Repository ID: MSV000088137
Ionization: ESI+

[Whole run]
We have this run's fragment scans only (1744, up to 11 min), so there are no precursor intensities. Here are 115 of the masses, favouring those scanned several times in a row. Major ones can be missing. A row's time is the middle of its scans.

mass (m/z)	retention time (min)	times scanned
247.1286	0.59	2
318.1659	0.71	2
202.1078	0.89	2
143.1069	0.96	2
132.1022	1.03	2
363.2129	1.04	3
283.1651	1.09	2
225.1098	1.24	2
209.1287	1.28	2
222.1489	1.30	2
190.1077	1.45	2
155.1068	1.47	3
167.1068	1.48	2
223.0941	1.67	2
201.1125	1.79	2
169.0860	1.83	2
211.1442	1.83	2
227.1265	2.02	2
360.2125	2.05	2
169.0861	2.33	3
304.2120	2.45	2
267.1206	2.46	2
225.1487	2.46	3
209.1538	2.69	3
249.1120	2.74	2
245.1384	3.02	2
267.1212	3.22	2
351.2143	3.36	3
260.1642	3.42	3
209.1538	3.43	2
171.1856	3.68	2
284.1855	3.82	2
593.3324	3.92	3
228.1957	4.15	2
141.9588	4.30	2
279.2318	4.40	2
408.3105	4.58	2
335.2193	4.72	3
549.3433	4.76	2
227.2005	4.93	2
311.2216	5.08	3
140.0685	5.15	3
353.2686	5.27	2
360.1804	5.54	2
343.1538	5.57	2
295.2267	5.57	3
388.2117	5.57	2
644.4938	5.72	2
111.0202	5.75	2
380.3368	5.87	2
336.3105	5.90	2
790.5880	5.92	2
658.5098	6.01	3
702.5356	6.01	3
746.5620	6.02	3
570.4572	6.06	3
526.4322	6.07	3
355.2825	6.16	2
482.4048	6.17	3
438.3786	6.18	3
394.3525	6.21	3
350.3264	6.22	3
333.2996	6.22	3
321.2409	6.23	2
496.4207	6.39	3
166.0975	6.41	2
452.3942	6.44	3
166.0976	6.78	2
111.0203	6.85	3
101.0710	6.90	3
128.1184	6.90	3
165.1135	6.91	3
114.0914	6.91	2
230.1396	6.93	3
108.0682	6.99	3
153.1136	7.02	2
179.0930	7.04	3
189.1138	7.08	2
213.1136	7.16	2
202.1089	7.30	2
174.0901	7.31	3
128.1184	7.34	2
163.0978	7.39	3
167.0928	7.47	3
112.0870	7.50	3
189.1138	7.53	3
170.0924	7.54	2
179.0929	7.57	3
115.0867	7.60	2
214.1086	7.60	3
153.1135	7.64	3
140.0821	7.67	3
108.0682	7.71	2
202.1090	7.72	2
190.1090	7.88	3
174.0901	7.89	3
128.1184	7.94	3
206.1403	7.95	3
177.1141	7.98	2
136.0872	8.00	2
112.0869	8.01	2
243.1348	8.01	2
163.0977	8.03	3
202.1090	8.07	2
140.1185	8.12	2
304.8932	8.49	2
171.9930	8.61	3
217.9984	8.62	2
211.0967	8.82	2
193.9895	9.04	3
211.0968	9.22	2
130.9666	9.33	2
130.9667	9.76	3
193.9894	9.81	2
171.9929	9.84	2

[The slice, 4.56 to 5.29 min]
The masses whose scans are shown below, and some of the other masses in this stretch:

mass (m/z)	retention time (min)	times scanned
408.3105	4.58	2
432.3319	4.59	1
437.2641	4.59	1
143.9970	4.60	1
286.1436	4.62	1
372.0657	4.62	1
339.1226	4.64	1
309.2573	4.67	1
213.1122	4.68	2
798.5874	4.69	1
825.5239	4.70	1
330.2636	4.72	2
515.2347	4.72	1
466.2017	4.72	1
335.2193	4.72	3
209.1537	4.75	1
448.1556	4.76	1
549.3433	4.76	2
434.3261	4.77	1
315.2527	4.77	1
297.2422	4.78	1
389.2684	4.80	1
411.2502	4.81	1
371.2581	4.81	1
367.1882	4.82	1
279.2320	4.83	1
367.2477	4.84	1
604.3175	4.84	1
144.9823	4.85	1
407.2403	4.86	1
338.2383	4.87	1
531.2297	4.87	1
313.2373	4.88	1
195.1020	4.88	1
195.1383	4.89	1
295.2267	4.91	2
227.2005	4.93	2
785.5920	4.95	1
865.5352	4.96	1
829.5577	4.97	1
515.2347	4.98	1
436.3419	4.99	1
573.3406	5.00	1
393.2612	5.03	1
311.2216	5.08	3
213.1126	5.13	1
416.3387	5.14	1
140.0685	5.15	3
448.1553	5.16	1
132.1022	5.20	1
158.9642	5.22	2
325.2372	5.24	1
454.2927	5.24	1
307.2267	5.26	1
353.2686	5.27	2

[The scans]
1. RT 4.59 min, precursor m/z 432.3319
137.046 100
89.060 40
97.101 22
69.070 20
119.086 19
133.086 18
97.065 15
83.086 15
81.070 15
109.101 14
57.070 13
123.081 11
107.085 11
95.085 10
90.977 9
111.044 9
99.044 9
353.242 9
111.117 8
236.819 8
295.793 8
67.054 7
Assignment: Ion formula probably C23H46NO6+. Another ion of the same compound would help confirm this. (p = 0.72).
Peaks: 123.081 C8H11O+; 119.086 C9H11+; 111.117 C8H15+; 111.044 C6H7O2+; 109.101 C8H13+; 107.085 C8H11+; 99.044 C5H7O2+; 97.101 C7H13+; 97.065 C6H9O+; 95.085 C7H11+; 83.086 C6H11+; 81.070 C6H9+; 69.070 C5H9+; 67.054 C5H7+; 57.070 C4H9+

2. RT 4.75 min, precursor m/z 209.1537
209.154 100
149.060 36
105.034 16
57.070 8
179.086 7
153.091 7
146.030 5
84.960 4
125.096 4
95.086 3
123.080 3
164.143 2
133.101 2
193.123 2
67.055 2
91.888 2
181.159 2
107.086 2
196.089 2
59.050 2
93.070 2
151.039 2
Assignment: Ion formula probably C13H21O2+.

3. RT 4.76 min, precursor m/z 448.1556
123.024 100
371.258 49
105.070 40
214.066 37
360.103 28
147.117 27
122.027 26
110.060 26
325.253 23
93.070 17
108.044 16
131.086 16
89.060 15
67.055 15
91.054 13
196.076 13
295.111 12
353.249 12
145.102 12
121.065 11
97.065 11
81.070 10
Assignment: By mass alone: 147.117 C11H15+, 145.102 C11H13+, 131.086 C10H11+, 121.065 C8H9O+, 110.060 C6H8NO+, 108.044 C6H6NO+, 105.070 C8H9+, 97.065 C6H9O+, 93.070 C7H9+, 91.054 C7H7+, 89.060 C4H9O2+, 81.070 C6H9+, 67.055 C5H7+. Commonly read as 89.060 (polyethylene glycol unit), though other structures fit.

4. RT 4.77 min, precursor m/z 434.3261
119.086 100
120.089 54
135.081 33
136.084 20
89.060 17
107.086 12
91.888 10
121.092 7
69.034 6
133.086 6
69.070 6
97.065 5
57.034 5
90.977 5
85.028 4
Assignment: Ion formula probably C26H44NO4+. A better scan would help confirm this. (p = 0.81).
Peaks: 135.081 C9H11O+; 119.086 C9H11+; 107.086 C8H11+; 97.065 C6H9O+; 85.028 C4H5O2+; 69.070 C5H9+; 69.034 C4H5O+; 57.034 C3H5O+

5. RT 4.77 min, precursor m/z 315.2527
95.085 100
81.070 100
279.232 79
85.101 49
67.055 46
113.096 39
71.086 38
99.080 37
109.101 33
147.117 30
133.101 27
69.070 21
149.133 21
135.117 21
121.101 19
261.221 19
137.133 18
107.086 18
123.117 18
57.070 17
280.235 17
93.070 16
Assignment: Likely formula C18H34O4 ([M+H]+, ion C18H35O4+). (p = 0.93).
Peaks: 279.232 C18H31O2+; 261.221 C18H29O+; 149.133 C11H17+; 147.117 C11H15+; 137.133 C10H17+; 135.117 C10H15+; 133.101 C10H13+; 123.117 C9H15+; 121.101 C9H13+; 113.096 C7H13O+; 109.101 C8H13+; 107.086 C8H11+; 99.080 C6H11O+; 95.085 C7H11+; 93.070 C7H9+; 85.101 C6H13+; 81.070 C6H9+; 71.086 C5H11+; 69.070 C5H9+; 67.055 C5H7+; 57.070 C4H9+

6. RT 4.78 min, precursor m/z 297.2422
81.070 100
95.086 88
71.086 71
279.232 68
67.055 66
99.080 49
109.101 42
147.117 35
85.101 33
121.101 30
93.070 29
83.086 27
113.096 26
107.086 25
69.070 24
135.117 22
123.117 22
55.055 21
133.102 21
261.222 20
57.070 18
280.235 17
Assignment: Elutes with scan 5, and together they fit one molecule, C18H34O4, as [M+H]+ there and [M+H-H2O]+ here. The ion is then C18H33O3+.
Peaks: 279.232 C18H31O2+; 261.222 C18H29O+; 147.117 C11H15+; 135.117 C10H15+; 133.102 C10H13+; 123.117 C9H15+; 121.101 C9H13+; 113.096 C7H13O+; 109.101 C8H13+; 107.086 C8H11+; 99.080 C6H11O+; 95.086 C7H11+; 93.070 C7H9+; 85.101 C6H13+; 83.086 C6H11+; 81.070 C6H9+; 71.086 C5H11+; 69.070 C5H9+; 67.055 C5H7+; 57.070 C4H9+; 55.055 C4H7+

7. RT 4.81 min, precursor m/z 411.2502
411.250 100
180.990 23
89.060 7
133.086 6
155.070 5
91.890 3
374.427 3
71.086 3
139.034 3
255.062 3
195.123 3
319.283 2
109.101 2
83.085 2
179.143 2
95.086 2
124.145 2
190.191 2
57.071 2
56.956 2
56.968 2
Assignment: Likely formula C24H36O4 ([M+Na]+, ion C24H36NaO4+). Another ion of the same compound would help confirm this. (p = 0.83).
Peaks: 411.250 C24H36NaO4+ (precursor); 255.062 C13H12NaO4+; 179.143 C12H19O+; 155.070 C8H11O3+; 109.101 C8H13+; 95.086 C7H11+; 83.085 C6H11+; 71.086 C5H11+; 57.071 C4H9+

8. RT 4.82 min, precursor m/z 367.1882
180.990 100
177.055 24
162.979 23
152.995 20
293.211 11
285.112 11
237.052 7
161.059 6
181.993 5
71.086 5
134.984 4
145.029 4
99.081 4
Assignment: Likely formula C16H31O7P ([M+H]+, ion C16H32O7P+). (p = 0.89).
Peaks: 237.052 C8H14O6P+; 180.990 C4H6O6P+; 177.055 C10H9O3+; 162.979 C4H4O5P+; 161.059 C10H9O2+; 152.995 C3H6O5P+; 145.029 C9H5O2+; 134.984 C3H4O4P+; 99.081 C6H11O+; 71.086 C5H11+
Candidates for C16H31O7P [M+H]+, with the chance of each: CCCCOC(=O)CC(C(=O)O)P(=O)(OCCCC)OCCCC (in silico) 0.07; CCCCOC(=O)CC(C(=O)OCCCC)P(=O)(OCC)OCC (in silico) 0.05; other 0.88

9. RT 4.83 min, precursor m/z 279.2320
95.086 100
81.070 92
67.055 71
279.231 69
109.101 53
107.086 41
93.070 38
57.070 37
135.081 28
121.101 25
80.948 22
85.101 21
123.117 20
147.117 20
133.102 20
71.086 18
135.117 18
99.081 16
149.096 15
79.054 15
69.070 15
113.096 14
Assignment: Elutes with scan 5, and the two masses fit one molecule, C18H34O4, as [M+H]+ there and [M+H-2H2O]+ here. That would make the ion C18H31O2+.
Peaks: 279.231 C18H31O2+ (precursor); 149.096 C10H13O+; 147.117 C11H15+; 135.117 C10H15+; 135.081 C9H11O+; 133.102 C10H13+; 123.117 C9H15+; 121.101 C9H13+; 113.096 C7H13O+; 109.101 C8H13+; 107.086 C8H11+; 99.081 C6H11O+; 95.086 C7H11+; 93.070 C7H9+; 85.101 C6H13+; 81.070 C6H9+; 79.054 C6H7+; 71.086 C5H11+; 69.070 C5H9+; 67.055 C5H7+; 57.070 C4H9+

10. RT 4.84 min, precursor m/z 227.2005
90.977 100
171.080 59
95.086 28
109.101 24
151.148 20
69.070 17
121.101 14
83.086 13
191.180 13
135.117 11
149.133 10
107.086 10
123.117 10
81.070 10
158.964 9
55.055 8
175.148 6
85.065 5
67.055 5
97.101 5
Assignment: Likely formula C14H26O2 ([M+H]+, ion C14H27O2+). Some main peaks are unassigned, so the spectrum may be mixed.

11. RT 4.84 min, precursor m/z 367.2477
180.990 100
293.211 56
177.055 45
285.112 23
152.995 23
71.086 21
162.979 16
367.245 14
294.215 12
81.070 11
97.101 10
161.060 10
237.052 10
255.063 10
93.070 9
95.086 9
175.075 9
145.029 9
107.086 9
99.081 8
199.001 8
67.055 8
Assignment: Ion formula probably C21H35O5+. Another ion of the same compound would help confirm this. Some main peaks are unassigned, so the spectrum may be mixed.

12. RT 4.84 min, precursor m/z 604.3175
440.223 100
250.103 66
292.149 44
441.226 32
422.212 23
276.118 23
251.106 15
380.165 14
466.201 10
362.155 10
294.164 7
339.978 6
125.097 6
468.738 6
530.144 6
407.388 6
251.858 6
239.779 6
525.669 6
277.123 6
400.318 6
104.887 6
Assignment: Likely formula C35H39FN2O5 ([M+NH4]+, ion C35H43FN3O5+). (p = 0.88).
Peaks: 466.201 C27H29FNO5+; 362.155 C23H21FNO2+; 292.149 C20H19FN+; 276.118 C19H15FN+; 250.103 C17H13FN+; 125.097 C8H13O+
Candidates for C35H39FN2O5 [M+NH4]+, with the chance of each: CCOC(=O)CC(O)CC(O)CCn1c(-c2ccc(F)cc2)c(-c2ccccc2)c(C(=O)Nc2ccccc2)c1C(C)C 0.13; other 0.87

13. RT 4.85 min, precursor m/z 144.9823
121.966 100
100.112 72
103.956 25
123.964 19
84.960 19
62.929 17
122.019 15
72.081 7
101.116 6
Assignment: Reads as inorganic or metal-containing ion. A better scan would help confirm this. (p = 0.78)

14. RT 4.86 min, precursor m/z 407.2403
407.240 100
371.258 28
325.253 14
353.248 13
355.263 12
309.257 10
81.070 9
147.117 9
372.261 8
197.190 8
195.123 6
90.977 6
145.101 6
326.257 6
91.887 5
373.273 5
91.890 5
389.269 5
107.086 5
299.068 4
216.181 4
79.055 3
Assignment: By mass alone: 147.117 C11H15+, 145.101 C11H13+, 107.086 C8H11+, 81.070 C6H9+, 79.055 C6H7+.

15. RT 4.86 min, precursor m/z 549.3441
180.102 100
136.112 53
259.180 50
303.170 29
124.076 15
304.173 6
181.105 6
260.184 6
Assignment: By mass alone: 136.112 C9H14N+, 124.076 C7H10NO+.

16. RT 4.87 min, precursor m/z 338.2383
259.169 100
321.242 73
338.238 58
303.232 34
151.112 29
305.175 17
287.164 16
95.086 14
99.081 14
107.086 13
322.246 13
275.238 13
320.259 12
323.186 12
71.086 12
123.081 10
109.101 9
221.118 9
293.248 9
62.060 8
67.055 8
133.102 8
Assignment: By mass alone: 133.102 C10H13+, 123.081 C8H11O+, 109.101 C8H13+, 107.086 C8H11+, 99.081 C6H11O+, 95.086 C7H11+, 71.086 C5H11+, 67.055 C5H7+, 62.060 C2H8NO+.

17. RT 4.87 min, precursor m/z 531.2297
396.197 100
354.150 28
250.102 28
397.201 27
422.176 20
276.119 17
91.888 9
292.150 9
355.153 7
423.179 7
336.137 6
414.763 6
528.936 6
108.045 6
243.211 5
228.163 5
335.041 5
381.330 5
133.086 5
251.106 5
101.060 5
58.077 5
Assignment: Ion formula probably C31H32FN2O5+. (p = 0.58).
Peaks: 292.150 C20H19FN+; 276.119 C19H15FN+; 250.102 C17H13FN+; 108.045 C6H6NO+; 101.060 C5H9O2+

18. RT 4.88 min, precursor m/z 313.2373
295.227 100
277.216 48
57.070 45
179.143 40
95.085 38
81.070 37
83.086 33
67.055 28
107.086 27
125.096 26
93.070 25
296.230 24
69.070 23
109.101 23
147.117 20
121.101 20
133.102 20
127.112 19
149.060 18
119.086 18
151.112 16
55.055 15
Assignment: Probably FA 18:2;O2, C18H32O4, as [M+H]+. (p = 0.82).
Peaks: 295.227 C18H31O3+; 277.216 C18H29O2+; 179.143 C12H19O+; 151.112 C10H15O+; 149.060 C9H9O2+; 147.117 C11H15+; 133.102 C10H13+; 127.112 C8H15O+; 125.096 C8H13O+; 121.101 C9H13+; 119.086 C9H11+; 109.101 C8H13+; 107.086 C8H11+; 95.085 C7H11+; 93.070 C7H9+; 83.086 C6H11+; 81.070 C6H9+; 69.070 C5H9+; 67.055 C5H7+; 57.070 C4H9+; 55.055 C4H7+

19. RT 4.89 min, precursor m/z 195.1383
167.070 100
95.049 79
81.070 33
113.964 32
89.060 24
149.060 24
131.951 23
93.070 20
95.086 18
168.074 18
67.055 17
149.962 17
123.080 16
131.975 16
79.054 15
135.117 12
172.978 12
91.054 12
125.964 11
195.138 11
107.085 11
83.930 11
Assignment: Likely formula C12H18O2 ([M+H]+, ion C12H19O2+).

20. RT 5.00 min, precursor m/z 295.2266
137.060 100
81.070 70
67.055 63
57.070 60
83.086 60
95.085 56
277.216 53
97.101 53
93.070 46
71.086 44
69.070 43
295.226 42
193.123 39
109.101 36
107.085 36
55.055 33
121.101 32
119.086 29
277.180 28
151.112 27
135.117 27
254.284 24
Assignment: Comes out with scan 18, and the two masses fit one molecule, C18H32O4, as [M+H]+ there and [M+H-H2O]+ here. So this ion is probably C18H31O3+.
Peaks: 295.226 C18H31O3+ (precursor); 277.216 C18H29O2+; 193.123 C12H17O2+; 151.112 C10H15O+; 137.060 C8H9O2+; 135.117 C10H15+; 121.101 C9H13+; 119.086 C9H11+; 109.101 C8H13+; 107.085 C8H11+; 97.101 C7H13+; 95.085 C7H11+; 93.070 C7H9+; 83.086 C6H11+; 81.070 C6H9+; 71.086 C5H11+; 69.070 C5H9+; 67.055 C5H7+; 57.070 C4H9+; 55.055 C4H7+

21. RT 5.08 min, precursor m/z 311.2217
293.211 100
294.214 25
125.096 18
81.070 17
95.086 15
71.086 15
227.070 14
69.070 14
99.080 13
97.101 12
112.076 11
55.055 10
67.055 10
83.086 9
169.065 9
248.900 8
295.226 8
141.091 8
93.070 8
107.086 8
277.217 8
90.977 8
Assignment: The ion is C18H31O4+. (p = 0.99).
Peaks: 293.211 C18H29O3+; 141.091 C8H13O2+; 125.096 C8H13O+; 107.086 C8H11+; 99.080 C6H11O+; 97.101 C7H13+; 95.086 C7H11+; 93.070 C7H9+; 83.086 C6H11+; 81.070 C6H9+; 71.086 C5H11+; 69.070 C5H9+; 67.055 C5H7+; 55.055 C4H7+

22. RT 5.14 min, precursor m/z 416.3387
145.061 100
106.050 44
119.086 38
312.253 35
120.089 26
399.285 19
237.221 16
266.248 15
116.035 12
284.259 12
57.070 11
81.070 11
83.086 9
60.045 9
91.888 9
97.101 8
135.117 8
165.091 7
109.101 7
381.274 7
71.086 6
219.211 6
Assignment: By mass alone: 145.061 C5H9N2O3+, 135.117 C10H15+, 119.086 C9H11+, 116.035 C4H6NO3+, 109.101 C8H13+, 106.050 C3H8NO3+, 97.101 C7H13+, 83.086 C6H11+, 81.070 C6H9+, 71.086 C5H11+, 60.045 C2H6NO+, 57.070 C4H9+.

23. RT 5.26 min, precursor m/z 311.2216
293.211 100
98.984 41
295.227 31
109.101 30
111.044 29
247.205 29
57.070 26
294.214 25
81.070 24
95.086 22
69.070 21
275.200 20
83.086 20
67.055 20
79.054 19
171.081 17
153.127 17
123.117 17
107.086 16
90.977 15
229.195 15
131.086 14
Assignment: The ion is C18H31O4+. (p = 0.99).
Peaks: 293.211 C18H29O3+; 275.200 C18H27O2+; 247.205 C17H27O+; 229.195 C17H25+; 171.081 C12H11O+; 153.127 C10H17O+; 131.086 C10H11+; 123.117 C9H15+; 111.044 C6H7O2+; 109.101 C8H13+; 107.086 C8H11+; 95.086 C7H11+; 83.086 C6H11+; 81.070 C6H9+; 79.054 C6H7+; 69.070 C5H9+; 67.055 C5H7+; 57.070 C4H9+

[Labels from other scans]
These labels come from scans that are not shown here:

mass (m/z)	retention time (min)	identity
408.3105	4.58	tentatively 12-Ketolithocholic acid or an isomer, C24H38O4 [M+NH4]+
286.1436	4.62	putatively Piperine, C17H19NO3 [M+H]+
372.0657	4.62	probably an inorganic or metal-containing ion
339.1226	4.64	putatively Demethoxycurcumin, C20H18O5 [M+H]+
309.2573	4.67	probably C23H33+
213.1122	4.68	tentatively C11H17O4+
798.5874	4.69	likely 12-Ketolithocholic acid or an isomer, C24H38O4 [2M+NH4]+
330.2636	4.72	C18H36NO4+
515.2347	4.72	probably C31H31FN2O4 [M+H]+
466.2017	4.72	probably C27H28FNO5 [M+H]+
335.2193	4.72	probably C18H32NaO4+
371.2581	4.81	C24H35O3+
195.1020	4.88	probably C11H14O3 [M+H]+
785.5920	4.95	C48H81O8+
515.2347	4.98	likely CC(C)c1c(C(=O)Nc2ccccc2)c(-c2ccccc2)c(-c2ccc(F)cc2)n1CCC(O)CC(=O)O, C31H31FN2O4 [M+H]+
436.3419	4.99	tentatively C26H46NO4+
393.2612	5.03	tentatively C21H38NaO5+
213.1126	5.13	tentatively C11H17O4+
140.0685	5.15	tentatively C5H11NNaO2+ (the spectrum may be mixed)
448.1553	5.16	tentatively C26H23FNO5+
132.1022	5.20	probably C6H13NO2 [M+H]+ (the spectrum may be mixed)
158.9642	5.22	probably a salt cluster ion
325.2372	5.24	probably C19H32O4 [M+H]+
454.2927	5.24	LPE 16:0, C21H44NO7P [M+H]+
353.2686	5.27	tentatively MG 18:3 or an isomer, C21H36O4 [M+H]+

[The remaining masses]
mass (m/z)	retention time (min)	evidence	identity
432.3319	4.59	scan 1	tentatively C23H46NO6+
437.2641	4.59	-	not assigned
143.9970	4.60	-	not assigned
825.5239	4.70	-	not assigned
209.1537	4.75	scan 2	tentatively C13H21O2+
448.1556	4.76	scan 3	not assigned
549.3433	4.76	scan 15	not assigned
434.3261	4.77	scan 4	tentatively C26H44NO4+
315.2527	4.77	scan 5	probably C18H34O4 [M+H]+
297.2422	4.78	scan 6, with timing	probably [M+H-H2O]+ of the molecule that gives 315.2527 (C18H34O4)
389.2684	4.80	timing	probably [M+H]+ of the molecule that gives 411.2502 (C24H36O4)
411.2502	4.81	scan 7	probably C24H36O4 [M+Na]+
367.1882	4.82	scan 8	probably C16H31O7P [M+H]+
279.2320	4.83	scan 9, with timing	probably [M+H-2H2O]+ of the molecule that gives 315.2527 (C18H34O4)
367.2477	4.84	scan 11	tentatively C21H35O5+ (the spectrum may be mixed)
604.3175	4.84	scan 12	probably C35H39FN2O5 [M+NH4]+
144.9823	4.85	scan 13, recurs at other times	probably an inorganic or metal-containing ion (perhaps background, or a peak's tail)
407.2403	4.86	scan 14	not assigned
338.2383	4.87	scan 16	not assigned
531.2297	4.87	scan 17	tentatively C31H32FN2O5+
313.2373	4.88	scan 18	likely FA 18:2;O2, C18H32O4 [M+H]+
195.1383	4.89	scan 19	probably C12H18O2 [M+H]+
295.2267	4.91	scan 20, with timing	probably [M+H-H2O]+ of the molecule that gives 313.2373 (likely FA 18:2;O2)
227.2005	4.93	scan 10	probably C14H26O2 [M+H]+ (the spectrum may be mixed)
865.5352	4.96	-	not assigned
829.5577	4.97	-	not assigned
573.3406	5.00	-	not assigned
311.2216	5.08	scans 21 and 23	C18H31O4+
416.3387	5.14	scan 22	not assigned
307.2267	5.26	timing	probably [M+H-H2O]+ of the molecule that gives 325.2372 (C19H32O4)

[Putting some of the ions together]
- At 4.77 min, 3 masses probably come from one molecule, C18H34O4: 315.2527 [M+H]+, 297.2422 [M+H-H2O]+ and 279.2320 [M+H-2H2O]+.
- At 4.81 min, 2 masses probably come from one molecule, C24H36O4: 411.2502 [M+Na]+ and 389.2684 [M+H]+.
- At 4.88 min, 2 masses probably come from one molecule, likely FA 18:2;O2 (C18H32O4): 313.2373 [M+H]+ and 295.2267 [M+H-H2O]+.
- At 5.24 min, 2 masses probably come from one molecule, C19H32O4: 325.2372 [M+H]+ and 307.2267 [M+H-H2O]+.